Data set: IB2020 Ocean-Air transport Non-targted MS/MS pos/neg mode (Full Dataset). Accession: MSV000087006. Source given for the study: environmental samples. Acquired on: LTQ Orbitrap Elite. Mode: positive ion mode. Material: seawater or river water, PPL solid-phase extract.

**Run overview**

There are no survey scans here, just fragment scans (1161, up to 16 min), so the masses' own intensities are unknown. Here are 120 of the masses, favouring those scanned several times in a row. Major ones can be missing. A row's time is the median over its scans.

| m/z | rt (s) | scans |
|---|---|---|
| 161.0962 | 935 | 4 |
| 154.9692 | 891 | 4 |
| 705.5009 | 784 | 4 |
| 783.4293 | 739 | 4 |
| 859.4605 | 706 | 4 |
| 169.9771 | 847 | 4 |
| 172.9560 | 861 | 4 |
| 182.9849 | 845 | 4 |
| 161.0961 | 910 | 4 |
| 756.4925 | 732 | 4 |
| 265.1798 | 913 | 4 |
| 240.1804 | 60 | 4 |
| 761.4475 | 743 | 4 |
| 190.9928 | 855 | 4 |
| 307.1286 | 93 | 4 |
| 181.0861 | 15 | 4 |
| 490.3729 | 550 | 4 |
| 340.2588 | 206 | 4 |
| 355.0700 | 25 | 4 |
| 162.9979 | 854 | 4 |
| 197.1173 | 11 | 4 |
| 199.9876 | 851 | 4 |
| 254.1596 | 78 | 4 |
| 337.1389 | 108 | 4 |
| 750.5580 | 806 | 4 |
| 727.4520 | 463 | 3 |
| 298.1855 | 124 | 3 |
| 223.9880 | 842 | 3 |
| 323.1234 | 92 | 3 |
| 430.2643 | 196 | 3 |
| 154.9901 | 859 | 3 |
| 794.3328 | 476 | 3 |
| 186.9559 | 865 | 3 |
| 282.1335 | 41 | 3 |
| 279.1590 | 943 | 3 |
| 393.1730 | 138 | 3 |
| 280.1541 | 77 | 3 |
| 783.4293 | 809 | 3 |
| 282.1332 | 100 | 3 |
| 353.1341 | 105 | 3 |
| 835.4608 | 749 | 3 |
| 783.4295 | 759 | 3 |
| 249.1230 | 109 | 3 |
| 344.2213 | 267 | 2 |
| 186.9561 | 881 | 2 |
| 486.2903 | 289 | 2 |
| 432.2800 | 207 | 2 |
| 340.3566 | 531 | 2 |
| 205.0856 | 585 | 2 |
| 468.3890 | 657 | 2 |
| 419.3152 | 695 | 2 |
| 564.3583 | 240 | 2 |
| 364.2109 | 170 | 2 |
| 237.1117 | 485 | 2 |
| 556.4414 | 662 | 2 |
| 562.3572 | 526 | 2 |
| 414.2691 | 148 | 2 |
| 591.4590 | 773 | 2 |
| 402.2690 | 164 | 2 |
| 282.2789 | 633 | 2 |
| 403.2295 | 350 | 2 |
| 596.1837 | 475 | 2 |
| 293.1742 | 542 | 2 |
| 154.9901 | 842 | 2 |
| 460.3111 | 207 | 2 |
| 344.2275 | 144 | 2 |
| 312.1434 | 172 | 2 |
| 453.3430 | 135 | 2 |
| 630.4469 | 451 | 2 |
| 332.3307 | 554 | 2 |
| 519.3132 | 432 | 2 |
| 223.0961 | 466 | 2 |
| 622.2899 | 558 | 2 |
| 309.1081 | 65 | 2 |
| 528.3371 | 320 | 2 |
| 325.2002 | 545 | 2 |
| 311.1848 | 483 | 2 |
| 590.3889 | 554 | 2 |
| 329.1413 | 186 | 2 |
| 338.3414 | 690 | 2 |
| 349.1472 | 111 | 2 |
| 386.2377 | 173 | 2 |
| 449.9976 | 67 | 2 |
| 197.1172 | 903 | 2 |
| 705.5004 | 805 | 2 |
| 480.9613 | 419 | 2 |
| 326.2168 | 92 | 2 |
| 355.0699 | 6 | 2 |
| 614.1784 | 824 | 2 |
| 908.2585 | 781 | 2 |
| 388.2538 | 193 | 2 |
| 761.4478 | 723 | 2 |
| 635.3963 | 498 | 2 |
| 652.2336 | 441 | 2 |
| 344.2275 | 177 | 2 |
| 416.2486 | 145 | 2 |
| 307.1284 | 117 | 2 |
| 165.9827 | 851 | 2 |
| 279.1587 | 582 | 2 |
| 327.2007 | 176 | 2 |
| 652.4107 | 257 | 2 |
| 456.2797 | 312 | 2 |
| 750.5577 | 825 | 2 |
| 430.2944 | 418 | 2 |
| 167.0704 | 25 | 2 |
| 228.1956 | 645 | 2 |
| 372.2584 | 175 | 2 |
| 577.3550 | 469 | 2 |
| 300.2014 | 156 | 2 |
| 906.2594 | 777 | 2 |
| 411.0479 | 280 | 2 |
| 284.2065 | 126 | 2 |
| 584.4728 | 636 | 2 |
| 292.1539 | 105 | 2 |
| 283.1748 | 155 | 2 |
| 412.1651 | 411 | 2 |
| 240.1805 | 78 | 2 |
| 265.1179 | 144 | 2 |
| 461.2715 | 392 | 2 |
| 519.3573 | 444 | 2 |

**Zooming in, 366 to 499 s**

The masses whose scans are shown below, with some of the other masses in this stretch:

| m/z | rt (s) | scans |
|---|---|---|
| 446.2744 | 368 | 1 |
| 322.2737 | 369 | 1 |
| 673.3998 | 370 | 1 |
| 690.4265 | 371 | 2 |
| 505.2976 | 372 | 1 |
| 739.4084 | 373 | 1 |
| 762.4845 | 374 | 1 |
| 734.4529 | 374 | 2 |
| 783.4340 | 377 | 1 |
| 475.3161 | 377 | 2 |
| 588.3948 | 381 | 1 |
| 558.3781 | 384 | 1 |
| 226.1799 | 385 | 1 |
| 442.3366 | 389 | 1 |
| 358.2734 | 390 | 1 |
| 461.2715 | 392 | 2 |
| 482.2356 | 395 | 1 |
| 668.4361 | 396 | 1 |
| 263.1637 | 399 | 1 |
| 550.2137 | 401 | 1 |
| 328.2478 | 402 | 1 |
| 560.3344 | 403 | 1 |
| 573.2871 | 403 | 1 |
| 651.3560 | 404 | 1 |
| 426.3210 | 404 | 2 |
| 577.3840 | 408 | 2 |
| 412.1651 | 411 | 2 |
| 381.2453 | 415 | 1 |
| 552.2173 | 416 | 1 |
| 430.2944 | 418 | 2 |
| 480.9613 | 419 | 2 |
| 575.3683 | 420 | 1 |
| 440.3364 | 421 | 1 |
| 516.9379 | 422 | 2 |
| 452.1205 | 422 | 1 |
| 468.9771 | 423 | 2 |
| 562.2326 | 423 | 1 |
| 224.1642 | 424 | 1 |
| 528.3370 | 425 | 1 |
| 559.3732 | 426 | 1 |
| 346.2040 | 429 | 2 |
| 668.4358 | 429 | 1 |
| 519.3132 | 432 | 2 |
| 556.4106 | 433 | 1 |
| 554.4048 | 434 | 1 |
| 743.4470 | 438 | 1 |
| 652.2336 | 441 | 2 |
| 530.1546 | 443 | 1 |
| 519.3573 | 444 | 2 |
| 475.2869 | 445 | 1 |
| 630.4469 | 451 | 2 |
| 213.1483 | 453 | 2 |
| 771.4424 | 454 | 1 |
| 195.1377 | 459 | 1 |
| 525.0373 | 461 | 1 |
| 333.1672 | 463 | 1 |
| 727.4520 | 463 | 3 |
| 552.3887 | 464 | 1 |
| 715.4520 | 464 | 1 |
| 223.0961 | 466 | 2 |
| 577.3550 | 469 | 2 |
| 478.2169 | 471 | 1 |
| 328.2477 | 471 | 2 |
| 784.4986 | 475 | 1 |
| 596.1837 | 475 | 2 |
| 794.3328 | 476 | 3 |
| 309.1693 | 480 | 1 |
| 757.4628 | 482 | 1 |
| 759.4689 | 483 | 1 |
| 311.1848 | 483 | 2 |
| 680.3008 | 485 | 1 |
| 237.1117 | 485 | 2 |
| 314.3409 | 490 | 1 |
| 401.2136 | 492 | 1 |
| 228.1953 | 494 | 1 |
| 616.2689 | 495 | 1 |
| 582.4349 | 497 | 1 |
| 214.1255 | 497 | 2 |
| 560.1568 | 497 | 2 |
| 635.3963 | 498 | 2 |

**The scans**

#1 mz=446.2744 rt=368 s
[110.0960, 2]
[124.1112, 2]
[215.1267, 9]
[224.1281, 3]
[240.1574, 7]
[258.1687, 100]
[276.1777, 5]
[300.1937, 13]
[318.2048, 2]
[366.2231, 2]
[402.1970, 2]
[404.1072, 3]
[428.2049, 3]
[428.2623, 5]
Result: Tentative composition C22H40NO8+. Another ion of the same compound would help confirm this. (p = 0.67).
Peak assignments: 428.2623 C22H38NO7+ (loss of H2O); 300.1937 C19H26NO2+; 258.1687 C13H24NO4+; 240.1574 C13H22NO3+; 215.1267 C11H19O4+

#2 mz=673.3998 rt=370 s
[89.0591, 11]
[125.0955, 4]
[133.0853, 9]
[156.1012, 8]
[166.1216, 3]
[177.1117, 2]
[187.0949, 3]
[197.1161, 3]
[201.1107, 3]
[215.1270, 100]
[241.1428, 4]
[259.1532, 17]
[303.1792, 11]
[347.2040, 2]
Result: Composition C31H61O15+; not identified further. (p = 0.97).
Peak assignments: 303.1792 C15H27O6+; 259.1532 C13H23O5+; 215.1270 C11H19O4+; 133.0853 C6H13O3+; 89.0591 C4H9O2+

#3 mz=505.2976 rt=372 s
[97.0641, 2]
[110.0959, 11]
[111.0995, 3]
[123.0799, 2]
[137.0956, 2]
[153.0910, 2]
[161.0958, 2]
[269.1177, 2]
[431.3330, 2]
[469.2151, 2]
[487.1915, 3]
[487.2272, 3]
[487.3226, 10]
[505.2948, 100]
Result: Composition C23H46NaO10+; not identified further. Another ion of the same compound would help confirm this.

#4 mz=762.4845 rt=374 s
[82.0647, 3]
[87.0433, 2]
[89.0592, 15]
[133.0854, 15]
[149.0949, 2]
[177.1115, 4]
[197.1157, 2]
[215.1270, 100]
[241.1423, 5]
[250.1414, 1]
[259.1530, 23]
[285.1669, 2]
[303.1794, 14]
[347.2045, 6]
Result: Likely formula C35H68O16 ([M+NH4]+, ion C35H72NO16+). (p = 0.77).
Peak assignments: 347.2045 C17H31O7+; 303.1794 C15H27O6+; 259.1530 C13H23O5+; 241.1423 C13H21O4+; 215.1270 C11H19O4+; 177.1115 C8H17O4+; 133.0854 C6H13O3+; 89.0592 C4H9O2+

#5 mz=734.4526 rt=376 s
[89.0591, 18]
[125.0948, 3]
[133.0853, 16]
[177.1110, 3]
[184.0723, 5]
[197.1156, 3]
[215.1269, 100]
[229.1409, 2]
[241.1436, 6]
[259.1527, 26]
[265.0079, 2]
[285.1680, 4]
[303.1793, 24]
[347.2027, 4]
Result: Likely formula C33H64O16 ([M+NH4]+, ion C33H68NO16+). (p = 0.86).
Peak assignments: 303.1793 C15H27O6+; 259.1527 C13H23O5+; 215.1269 C11H19O4+; 133.0853 C6H13O3+; 89.0591 C4H9O2+

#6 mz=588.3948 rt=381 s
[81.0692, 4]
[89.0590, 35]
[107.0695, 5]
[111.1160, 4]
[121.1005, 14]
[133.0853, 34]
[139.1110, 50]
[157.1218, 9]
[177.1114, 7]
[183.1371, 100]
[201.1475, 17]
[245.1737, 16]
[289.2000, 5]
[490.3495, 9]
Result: Likely formula C27H54O12 ([M+NH4]+, ion C27H58NO12+). (p = 0.98).
Peak assignments: 289.2000 C15H29O5+; 245.1737 C13H25O4+; 201.1475 C11H21O3+; 183.1371 C11H19O2+; 177.1114 C8H17O4+; 157.1218 C9H17O2+; 139.1110 C9H15O+; 133.0853 C6H13O3+; 121.1005 C9H13+; 107.0695 C4H11O3+; 89.0590 C4H9O2+

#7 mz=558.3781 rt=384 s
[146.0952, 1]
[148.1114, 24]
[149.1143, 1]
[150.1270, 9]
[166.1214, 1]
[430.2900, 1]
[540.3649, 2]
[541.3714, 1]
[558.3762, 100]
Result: Tentative composition C33H52NO6+. Another ion of the same compound would help confirm this. (p = 0.53).
Peak assignments: 558.3762 C33H52NO6+ precursor; 540.3649 C33H50NO5+ (loss of H2O); 150.1270 C10H16N+; 148.1114 C10H14N+

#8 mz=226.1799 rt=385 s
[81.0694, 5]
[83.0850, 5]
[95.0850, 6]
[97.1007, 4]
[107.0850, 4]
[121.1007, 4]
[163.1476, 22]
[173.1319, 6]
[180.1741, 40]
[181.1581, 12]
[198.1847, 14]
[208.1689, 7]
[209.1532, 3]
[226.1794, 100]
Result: Composition C13H24NO2+; not identified further. (p = 1.00).
Peak assignments: 226.1794 C13H24NO2+ precursor; 209.1532 C13H21O2+ (loss of NH3); 208.1689 C13H22NO+ (loss of H2O); 198.1847 C12H24NO+ (loss of CO); 181.1581 C12H21O+ (loss of CH3NO); 180.1741 C12H22N+ (loss of CH2O2); 173.1319 C13H17+ (loss of 2 H2O + NH3); 163.1476 C12H19+ (loss of CH5NO2); 121.1007 C9H13+; 107.0850 C8H11+; 97.1007 C7H13+; 95.0850 C7H11+; 83.0850 C6H11+; 81.0694 C6H9+

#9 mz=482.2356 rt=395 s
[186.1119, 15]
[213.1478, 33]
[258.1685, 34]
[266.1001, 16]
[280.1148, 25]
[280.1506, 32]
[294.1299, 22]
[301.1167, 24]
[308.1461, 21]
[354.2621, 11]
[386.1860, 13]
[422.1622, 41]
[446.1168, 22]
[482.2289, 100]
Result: No annotation.

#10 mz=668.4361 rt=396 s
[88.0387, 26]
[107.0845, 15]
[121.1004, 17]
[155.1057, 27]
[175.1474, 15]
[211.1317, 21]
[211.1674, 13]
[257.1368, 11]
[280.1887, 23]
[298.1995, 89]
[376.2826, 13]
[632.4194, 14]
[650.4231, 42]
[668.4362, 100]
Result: Composition C36H62NO10+; not identified further. (p = 0.93).
Peak assignments: 668.4362 C36H62NO10+ precursor; 650.4231 C36H60NO9+ (loss of H2O); 376.2826 C23H38NO3+; 298.1995 C16H28NO4+; 280.1887 C16H26NO3+; 257.1368 C13H21O5+; 211.1674 C13H23O2+; 211.1317 C12H19O3+; 175.1474 C13H19+; 155.1057 C9H15O2+; 121.1004 C9H13+; 107.0845 C8H11+; 88.0387 C3H6NO2+

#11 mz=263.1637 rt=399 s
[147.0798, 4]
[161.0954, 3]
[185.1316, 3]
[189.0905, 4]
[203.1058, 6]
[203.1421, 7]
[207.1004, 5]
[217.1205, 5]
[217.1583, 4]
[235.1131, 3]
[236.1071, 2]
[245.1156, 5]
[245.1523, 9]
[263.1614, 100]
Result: Likely formula C16H22O3 ([M+H]+, ion C16H23O3+). (p = 0.86).
Peak assignments: 263.1614 C16H23O3+ precursor; 245.1523 C16H21O2+ (loss of H2O); 217.1583 C15H21O+ (loss of CH2O2); 217.1205 C14H17O2+ (loss of C2H6O); 207.1004 C12H15O3+ (loss of C4H8); 203.1421 C14H19O+ (loss of C2H4O2); 203.1058 C13H15O2+ (loss of C3H8O); 189.0905 C12H13O2+ (loss of C4H10O); 185.1316 C14H17+ (loss of C2H6O3); 161.0954 C11H13O+; 147.0798 C10H11O+

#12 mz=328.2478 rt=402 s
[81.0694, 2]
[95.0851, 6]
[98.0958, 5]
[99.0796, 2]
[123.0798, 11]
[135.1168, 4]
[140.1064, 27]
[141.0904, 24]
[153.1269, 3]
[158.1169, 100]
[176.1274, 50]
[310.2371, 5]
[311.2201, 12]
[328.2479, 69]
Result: C18H33NO4, [M+H]+: CC(C)CC1NC(=O)CCCCCCCC(C)OC(=O)CC1O or an isomer (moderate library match).
Peak assignments: 328.2479 C18H34NO4+ precursor; 310.2371 C18H32NO3+ (loss of H2O); 176.1274 C8H18NO3+; 158.1169 C8H16NO2+; 140.1064 C8H14NO+; 135.1168 C10H15+; 123.0798 C8H11O+

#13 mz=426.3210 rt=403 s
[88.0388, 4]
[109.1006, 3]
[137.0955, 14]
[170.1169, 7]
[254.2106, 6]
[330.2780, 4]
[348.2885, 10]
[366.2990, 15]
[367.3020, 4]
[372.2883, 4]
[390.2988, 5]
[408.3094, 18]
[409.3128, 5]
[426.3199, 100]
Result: Likely formula C24H43NO5 ([M+H]+, ion C24H44NO5+). (p = 0.75).
Peak assignments: 426.3199 C24H44NO5+ precursor; 408.3094 C24H42NO4+ (loss of H2O); 390.2988 C24H40NO3+ (loss of 2 H2O); 372.2883 C24H38NO2+ (loss of 3 H2O); 366.2990 C22H40NO3+ (loss of C2H4O2); 348.2885 C22H38NO2+ (loss of C2H6O3); 330.2780 C22H36NO+; 254.2106 C15H28NO2+; 170.1169 C9H16NO2+; 137.0955 C9H13O+; 109.1006 C8H13+; 88.0388 C3H6NO2+

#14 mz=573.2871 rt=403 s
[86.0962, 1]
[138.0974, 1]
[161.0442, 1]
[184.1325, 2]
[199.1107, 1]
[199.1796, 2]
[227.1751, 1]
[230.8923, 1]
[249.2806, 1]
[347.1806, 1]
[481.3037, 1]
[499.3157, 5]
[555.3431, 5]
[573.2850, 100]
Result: Low-mass fragments fit 86.0962 C5H12N+. Often a marker: 86.0962 (leucine or isoleucine immonium); isomers are possible.

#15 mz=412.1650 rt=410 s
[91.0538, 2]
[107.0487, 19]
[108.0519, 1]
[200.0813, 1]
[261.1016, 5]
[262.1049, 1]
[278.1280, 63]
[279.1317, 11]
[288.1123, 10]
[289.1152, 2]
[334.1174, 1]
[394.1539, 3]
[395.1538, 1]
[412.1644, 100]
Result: [M+H]+ of Coelenteramide (C25H21N3O3); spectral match. OC(Cc1ccc(O)cc1)=Nc1ncc(-c2ccc(O)cc2)nc1Cc1ccccc1. Compound class: Benzenoids / Benzene and substituted derivatives.
Peak assignments: 412.1644 C25H22N3O3+ precursor; 394.1539 C25H20N3O2+ (loss of H2O); 334.1174 C19H16N3O3+ from *Cc1nc(-c2ccc(O)cc2)cnc1N=C(O)Cc1ccc(O)cc1; 288.1123 C18H14N3O+; 278.1280 C17H16N3O+; 261.1016 C17H13N2O+ from *c1ncc(-c2ccc(O)cc2)nc1Cc1ccccc1; 200.0813 C11H10N3O+; 107.0487 C7H7O+ hydroxybenzyl; 91.0538 C7H7+ benzyl/tropylium

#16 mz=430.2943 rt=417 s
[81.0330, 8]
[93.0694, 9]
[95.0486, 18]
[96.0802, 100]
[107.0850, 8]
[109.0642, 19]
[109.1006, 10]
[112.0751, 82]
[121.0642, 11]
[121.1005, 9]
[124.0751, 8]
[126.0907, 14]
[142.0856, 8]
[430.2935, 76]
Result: Composition C26H40NO4+; not identified further. (p = 1.00).
Peak assignments: 430.2935 C26H40NO4+ precursor; 142.0856 C7H12NO2+; 126.0907 C7H12NO+; 124.0751 C7H10NO+; 121.1005 C9H13+; 121.0642 C8H9O+; 112.0751 C6H10NO+; 109.1006 C8H13+; 109.0642 C7H9O+; 107.0850 C8H11+; 96.0802 C6H10N+; 95.0486 C6H7O+; 93.0694 C7H9+; 81.0330 C5H5O+

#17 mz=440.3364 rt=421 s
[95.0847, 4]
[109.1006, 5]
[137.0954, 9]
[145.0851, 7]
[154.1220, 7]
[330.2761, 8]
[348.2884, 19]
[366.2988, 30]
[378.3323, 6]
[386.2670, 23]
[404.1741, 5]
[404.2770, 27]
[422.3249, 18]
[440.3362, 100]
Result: Composition C25H46NO5+; not identified further. (p = 0.91).
Peak assignments: 440.3362 C25H46NO5+ precursor; 422.3249 C25H44NO4+ (loss of H2O); 366.2988 C22H40NO3+ (loss of C3H6O2); 348.2884 C22H38NO2+ (loss of C3H8O3); 154.1220 C9H16NO+; 145.0851 C7H13O3+; 137.0954 C9H13O+; 109.1006 C8H13+; 95.0847 C7H11+

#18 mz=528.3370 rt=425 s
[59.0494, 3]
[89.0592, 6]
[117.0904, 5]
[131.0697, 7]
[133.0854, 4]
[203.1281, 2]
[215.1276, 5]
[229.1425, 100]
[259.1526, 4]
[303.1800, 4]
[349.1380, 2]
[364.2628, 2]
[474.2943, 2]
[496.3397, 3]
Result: Likely formula C24H46O11 ([M+NH4]+, ion C24H50NO11+). (p = 0.94).
Peak assignments: 229.1425 C12H21O4+; 215.1276 C11H19O4+; 133.0854 C6H13O3+; 131.0697 C6H11O3+; 117.0904 C6H13O2+; 89.0592 C4H9O2+

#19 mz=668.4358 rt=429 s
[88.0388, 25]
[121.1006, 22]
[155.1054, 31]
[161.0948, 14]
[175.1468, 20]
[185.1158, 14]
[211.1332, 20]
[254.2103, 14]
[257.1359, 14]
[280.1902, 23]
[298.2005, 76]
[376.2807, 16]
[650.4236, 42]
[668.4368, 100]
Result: Composition C36H62NO10+; not identified further. (p = 0.93).
Peak assignments: 668.4368 C36H62NO10+ precursor; 650.4236 C36H60NO9+ (loss of H2O); 298.2005 C16H28NO4+; 280.1902 C16H26NO3+; 254.2103 C15H28NO2+; 185.1158 C10H17O3+; 175.1468 C13H19+; 161.0948 C11H13O+; 155.1054 C9H15O2+; 121.1006 C9H13+; 88.0388 C3H6NO2+

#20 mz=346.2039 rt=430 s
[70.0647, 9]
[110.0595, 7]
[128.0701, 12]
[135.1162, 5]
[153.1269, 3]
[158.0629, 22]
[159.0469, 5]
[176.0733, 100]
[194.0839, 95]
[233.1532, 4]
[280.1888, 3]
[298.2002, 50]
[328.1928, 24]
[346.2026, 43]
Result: Tentative composition C17H32NO4S+. (p = 0.87).
Peak assignments: 346.2026 C17H32NO4S+ precursor; 328.1928 C17H30NO3S+ (loss of H2O); 298.2002 C16H28NO4+ (loss of CH4S); 194.0839 C7H16NO3S+; 176.0733 C7H14NO2S+; 159.0469 C7H11O2S+; 158.0629 C7H12NOS+; 135.1162 C10H15+; 128.0701 C6H10NO2+; 110.0595 C6H8NO+; 70.0647 C4H8N+

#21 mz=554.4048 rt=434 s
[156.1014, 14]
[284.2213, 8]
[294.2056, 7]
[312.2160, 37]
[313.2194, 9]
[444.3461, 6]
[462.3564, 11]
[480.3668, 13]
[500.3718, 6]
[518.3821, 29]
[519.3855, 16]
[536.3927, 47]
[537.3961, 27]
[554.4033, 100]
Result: Likely formula C31H55NO7 ([M+H]+, ion C31H56NO7+). (p = 0.75).
Peak assignments: 554.4033 C31H56NO7+ precursor; 536.3927 C31H54NO6+ (loss of H2O); 518.3821 C31H52NO5+ (loss of 2 H2O); 500.3718 C31H50NO4+ (loss of 3 H2O); 480.3668 C28H50NO5+ (loss of C3H6O2); 462.3564 C28H48NO4+ (loss of C3H8O3); 444.3461 C28H46NO3+; 312.2160 C17H30NO4+; 294.2056 C17H28NO3+; 284.2213 C16H30NO3+; 156.1014 C8H14NO2+

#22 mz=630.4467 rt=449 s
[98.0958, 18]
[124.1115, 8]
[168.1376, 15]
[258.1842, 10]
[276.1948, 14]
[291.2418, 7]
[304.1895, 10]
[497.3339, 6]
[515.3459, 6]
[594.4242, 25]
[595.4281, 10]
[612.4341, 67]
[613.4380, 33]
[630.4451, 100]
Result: Composition C36H60N3O6+; not identified further. (p = 0.93).
Peak assignments: 630.4451 C36H60N3O6+ precursor; 612.4341 C36H58N3O5+ (loss of H2O); 594.4242 C36H56N3O4+ (loss of 2 H2O); 515.3459 C30H47N2O5+; 497.3339 C30H45N2O4+; 304.1895 C18H26NO3+; 291.2418 C18H31N2O+; 276.1948 C17H26NO2+; 258.1842 C17H24NO+; 168.1376 C10H18NO+; 124.1115 C8H14N+; 98.0958 C6H12N+

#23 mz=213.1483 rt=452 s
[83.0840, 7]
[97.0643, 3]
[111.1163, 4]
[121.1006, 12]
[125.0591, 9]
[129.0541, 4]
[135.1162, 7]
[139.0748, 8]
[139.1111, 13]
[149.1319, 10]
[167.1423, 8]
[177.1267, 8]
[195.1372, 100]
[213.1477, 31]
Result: Likely formula C12H20O3 ([M+H]+, ion C12H21O3+). (p = 0.85).
Peak assignments: 213.1477 C12H21O3+ precursor; 195.1372 C12H19O2+ (loss of H2O); 177.1267 C12H17O+ (loss of 2 H2O); 167.1423 C11H19O+ (loss of CH2O2); 149.1319 C11H17+ (loss of CH2O2 + H2O); 139.1111 C9H15O+ (loss of C3H6O2); 139.0748 C8H11O2+ (loss of C4H10O); 135.1162 C10H15+ (loss of C2H6O3); 129.0541 C6H9O3+ (loss of C6H12); 125.0591 C7H9O2+ (loss of C5H12O); 121.1006 C9H13+ (loss of C3H8O3)

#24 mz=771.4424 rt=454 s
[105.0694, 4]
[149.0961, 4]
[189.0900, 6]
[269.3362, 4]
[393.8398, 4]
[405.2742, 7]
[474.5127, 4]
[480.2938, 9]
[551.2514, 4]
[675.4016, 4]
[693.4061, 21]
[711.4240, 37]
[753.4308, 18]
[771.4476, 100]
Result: Neutral losses: H2O to 753.4308. Low-mass fragments fit 105.0694 C8H9+.

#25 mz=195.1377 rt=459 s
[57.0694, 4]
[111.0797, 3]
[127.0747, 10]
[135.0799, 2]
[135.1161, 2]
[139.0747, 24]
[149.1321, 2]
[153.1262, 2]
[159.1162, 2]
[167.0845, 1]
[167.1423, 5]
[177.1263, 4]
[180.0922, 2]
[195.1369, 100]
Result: Composition C12H19O2+; not identified further. (p = 1.00).
Peak assignments: 195.1369 C12H19O2+ precursor; 177.1263 C12H17O+ (loss of H2O); 167.1423 C11H19O+ (loss of CO); 159.1162 C12H15+ (loss of 2 H2O); 153.1262 C10H17O+ (loss of C2H2O); 149.1321 C11H17+ (loss of CH2O2); 139.0747 C8H11O2+ (loss of C4H8); 135.1161 C10H15+ (loss of C2H4O2); 135.0799 C9H11O+ (loss of C3H8O); 127.0747 C7H11O2+ (loss of C5H8); 111.0797 C7H11O+ (loss of C5H8O); 57.0694 C4H9+

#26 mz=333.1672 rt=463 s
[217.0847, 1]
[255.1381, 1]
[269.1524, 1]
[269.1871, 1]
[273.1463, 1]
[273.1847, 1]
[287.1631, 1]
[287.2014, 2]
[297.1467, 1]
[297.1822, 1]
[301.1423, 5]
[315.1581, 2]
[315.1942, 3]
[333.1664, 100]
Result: No confident match or formula.

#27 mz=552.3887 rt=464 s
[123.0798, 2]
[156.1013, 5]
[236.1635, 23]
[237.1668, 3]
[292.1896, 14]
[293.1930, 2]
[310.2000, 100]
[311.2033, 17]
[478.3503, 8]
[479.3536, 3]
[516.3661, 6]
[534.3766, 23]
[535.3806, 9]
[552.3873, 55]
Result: Tentative composition C31H54NO7+. (p = 0.84).
Peak assignments: 552.3873 C31H54NO7+ precursor; 534.3766 C31H52NO6+ (loss of H2O); 516.3661 C31H50NO5+ (loss of 2 H2O); 478.3503 C28H48NO5+ (loss of C3H6O2); 310.2000 C17H28NO4+; 292.1896 C17H26NO3+; 236.1635 C14H22NO2+; 156.1013 C8H14NO2+

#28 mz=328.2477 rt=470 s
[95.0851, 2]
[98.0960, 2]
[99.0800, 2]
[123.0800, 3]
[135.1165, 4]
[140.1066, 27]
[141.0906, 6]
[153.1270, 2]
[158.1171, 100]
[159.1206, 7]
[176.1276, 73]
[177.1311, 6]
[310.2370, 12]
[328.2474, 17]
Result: [M+H]+ of C18H33NO4; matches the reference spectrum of CC(C)CC1NC(=O)CCCCCCCC(C)OC(=O)CC1O.
Peak assignments: 328.2474 C18H34NO4+ precursor; 310.2370 C18H32NO3+ (loss of H2O); 176.1276 C8H18NO3+; 158.1171 C8H16NO2+; 140.1066 C8H14NO+; 135.1165 C10H15+; 123.0800 C8H11O+

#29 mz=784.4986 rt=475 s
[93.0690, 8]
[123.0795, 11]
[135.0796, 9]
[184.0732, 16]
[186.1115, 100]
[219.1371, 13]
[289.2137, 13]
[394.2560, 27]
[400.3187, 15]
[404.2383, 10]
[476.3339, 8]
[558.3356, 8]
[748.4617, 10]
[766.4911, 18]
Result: Tentative composition C45H70NO10+. (p = 0.65).
Peak assignments: 476.3339 C28H46NO5+; 400.3187 C26H42NO2+; 394.2560 C22H36NO5+; 219.1371 C14H19O2+; 186.1115 C9H16NO3+; 135.0796 C9H11O+; 123.0795 C8H11O+; 93.0690 C7H9+

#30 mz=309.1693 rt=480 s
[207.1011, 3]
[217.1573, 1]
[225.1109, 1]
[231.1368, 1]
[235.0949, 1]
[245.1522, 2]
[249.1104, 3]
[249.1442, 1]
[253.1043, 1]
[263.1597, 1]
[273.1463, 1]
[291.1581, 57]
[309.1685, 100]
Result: Likely formula C17H24O5 ([M+H]+, ion C17H25O5+). (p = 0.95).
Peak assignments: 309.1685 C17H25O5+ precursor; 291.1581 C17H23O4+ (loss of H2O); 249.1104 C14H17O4+ (loss of C3H8O); 207.1011 C12H15O3+

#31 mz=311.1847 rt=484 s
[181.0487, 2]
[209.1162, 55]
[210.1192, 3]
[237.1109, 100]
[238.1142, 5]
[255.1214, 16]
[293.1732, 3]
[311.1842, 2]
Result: Tentative composition C17H27O5+. (p = 0.83).
Peak assignments: 311.1842 C17H27O5+ precursor; 255.1214 C13H19O5+ (loss of C4H8); 237.1109 C13H17O4+ (loss of C4H10O); 209.1162 C12H17O3+

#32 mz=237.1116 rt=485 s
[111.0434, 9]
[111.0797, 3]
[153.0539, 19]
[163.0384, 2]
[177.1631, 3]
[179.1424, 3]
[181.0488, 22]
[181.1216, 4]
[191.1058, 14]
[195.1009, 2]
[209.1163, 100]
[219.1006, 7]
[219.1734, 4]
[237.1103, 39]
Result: Composition C13H17O4+; not identified further. (p = 0.99).
Peak assignments: 237.1103 C13H17O4+ precursor; 219.1006 C13H15O3+ (loss of H2O); 209.1163 C12H17O3+ (loss of CO); 191.1058 C12H15O2+ (loss of CH2O2); 181.0488 C9H9O4+ (loss of C4H8); 153.0539 C8H9O3+ (loss of C5H8O); 111.0434 C6H7O2+

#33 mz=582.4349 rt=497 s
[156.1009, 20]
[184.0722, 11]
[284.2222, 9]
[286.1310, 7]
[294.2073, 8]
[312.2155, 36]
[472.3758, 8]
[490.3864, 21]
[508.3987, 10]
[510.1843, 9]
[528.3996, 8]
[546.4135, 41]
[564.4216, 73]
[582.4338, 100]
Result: Tentative composition C33H60NO7+. (p = 0.86).
Peak assignments: 582.4338 C33H60NO7+ precursor; 564.4216 C33H58NO6+ (loss of H2O); 546.4135 C33H56NO5+ (loss of 2 H2O); 508.3987 C30H54NO5+ (loss of C3H6O2); 490.3864 C30H52NO4+ (loss of C3H8O3); 472.3758 C30H50NO3+; 312.2155 C17H30NO4+; 156.1009 C8H14NO2+

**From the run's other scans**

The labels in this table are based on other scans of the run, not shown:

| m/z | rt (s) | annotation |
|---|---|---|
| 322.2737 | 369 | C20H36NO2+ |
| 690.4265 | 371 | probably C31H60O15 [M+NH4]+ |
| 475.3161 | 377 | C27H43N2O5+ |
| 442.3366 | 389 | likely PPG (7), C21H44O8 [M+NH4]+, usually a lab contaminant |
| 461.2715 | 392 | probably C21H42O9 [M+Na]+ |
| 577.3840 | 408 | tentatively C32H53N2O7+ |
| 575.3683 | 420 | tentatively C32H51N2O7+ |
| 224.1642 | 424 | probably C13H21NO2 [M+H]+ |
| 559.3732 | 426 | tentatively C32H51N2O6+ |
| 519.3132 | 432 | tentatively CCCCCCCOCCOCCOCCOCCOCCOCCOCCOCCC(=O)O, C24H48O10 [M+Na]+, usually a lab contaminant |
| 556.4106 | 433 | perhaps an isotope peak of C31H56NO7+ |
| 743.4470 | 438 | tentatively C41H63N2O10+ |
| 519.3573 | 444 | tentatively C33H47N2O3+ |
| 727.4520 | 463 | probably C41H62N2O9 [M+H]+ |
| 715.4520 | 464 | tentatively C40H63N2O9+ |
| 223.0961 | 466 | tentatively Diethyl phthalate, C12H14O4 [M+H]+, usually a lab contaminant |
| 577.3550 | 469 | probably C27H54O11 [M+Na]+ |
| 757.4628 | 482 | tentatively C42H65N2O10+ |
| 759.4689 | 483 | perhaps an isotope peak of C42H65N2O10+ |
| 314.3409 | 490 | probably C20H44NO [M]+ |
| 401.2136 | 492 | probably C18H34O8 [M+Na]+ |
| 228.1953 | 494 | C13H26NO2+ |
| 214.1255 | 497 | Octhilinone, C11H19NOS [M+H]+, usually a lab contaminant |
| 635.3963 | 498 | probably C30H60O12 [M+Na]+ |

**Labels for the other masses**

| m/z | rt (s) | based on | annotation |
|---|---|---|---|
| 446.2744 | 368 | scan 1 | tentatively C22H40NO8+ |
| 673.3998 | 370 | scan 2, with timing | probably [M+H]+ of the molecule that gives 690.4265 (C31H60O15) |
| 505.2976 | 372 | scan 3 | probably C23H46NaO10+ |
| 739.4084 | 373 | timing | probably [M+Na]+ of the molecule that gives 734.4529 (C33H64O16) |
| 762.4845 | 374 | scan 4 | probably C35H68O16 [M+NH4]+ |
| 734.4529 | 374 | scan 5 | probably C33H64O16 [M+NH4]+ |
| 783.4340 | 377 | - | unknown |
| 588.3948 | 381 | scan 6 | probably C27H54O12 [M+NH4]+ |
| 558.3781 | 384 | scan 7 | tentatively C33H52NO6+ |
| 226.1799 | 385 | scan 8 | C13H24NO2+ |
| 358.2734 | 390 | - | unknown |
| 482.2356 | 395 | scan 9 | unknown |
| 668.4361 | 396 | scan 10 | C36H62NO10+ |
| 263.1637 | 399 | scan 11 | probably C16H22O3 [M+H]+ |
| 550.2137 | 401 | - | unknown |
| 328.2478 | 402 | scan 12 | tentatively CC(C)CC1NC(=O)CCCCCCCC(C)OC(=O)CC1O or an isomer, C18H33NO4 [M+H]+ |
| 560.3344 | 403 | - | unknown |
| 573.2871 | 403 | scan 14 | unknown |
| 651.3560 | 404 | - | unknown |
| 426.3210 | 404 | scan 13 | probably C24H43NO5 [M+H]+ |
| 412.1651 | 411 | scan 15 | putatively Coelenteramide, C25H21N3O3 [M+H]+ |
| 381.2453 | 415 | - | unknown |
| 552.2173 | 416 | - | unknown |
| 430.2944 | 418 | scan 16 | C26H40NO4+ |
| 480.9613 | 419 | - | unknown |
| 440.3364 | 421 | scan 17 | C25H46NO5+ |
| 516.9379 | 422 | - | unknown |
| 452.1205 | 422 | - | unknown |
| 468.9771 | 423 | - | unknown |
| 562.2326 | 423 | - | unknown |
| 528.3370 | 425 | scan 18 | probably C24H46O11 [M+NH4]+ |
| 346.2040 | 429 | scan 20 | tentatively C17H32NO4S+ |
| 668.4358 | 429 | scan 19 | C36H62NO10+ |
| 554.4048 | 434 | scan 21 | probably C31H55NO7 [M+H]+ |
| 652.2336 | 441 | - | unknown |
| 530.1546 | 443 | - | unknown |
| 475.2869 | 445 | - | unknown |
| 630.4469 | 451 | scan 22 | C36H60N3O6+ |
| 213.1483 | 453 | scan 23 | probably C12H20O3 [M+H]+ |
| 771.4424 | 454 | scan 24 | unknown |
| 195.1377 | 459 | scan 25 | C12H19O2+ |
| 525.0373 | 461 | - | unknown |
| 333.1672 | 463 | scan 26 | unknown |
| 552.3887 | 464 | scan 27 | tentatively C31H54NO7+ |
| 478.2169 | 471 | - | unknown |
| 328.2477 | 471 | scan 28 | putatively CC(C)CC1NC(=O)CCCCCCCC(C)OC(=O)CC1O, C18H33NO4 [M+H]+ |
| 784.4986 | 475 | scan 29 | tentatively C45H70NO10+ |
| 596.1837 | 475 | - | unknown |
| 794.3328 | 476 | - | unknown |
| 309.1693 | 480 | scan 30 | probably C17H24O5 [M+H]+ |
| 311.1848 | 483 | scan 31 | tentatively C17H27O5+ |
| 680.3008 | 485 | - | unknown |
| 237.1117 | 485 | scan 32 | C13H17O4+ |
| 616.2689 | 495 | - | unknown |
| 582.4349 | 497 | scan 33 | tentatively C33H60NO7+ |
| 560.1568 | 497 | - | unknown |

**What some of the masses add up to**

- At 371 s, 2 masses probably come from one molecule, C31H60O15: 690.4265 [M+NH4]+ and 673.3998 [M+H]+.
- At 374 s, 2 masses probably come from one molecule, C33H64O16: 734.4529 [M+NH4]+ and 739.4084 [M+Na]+.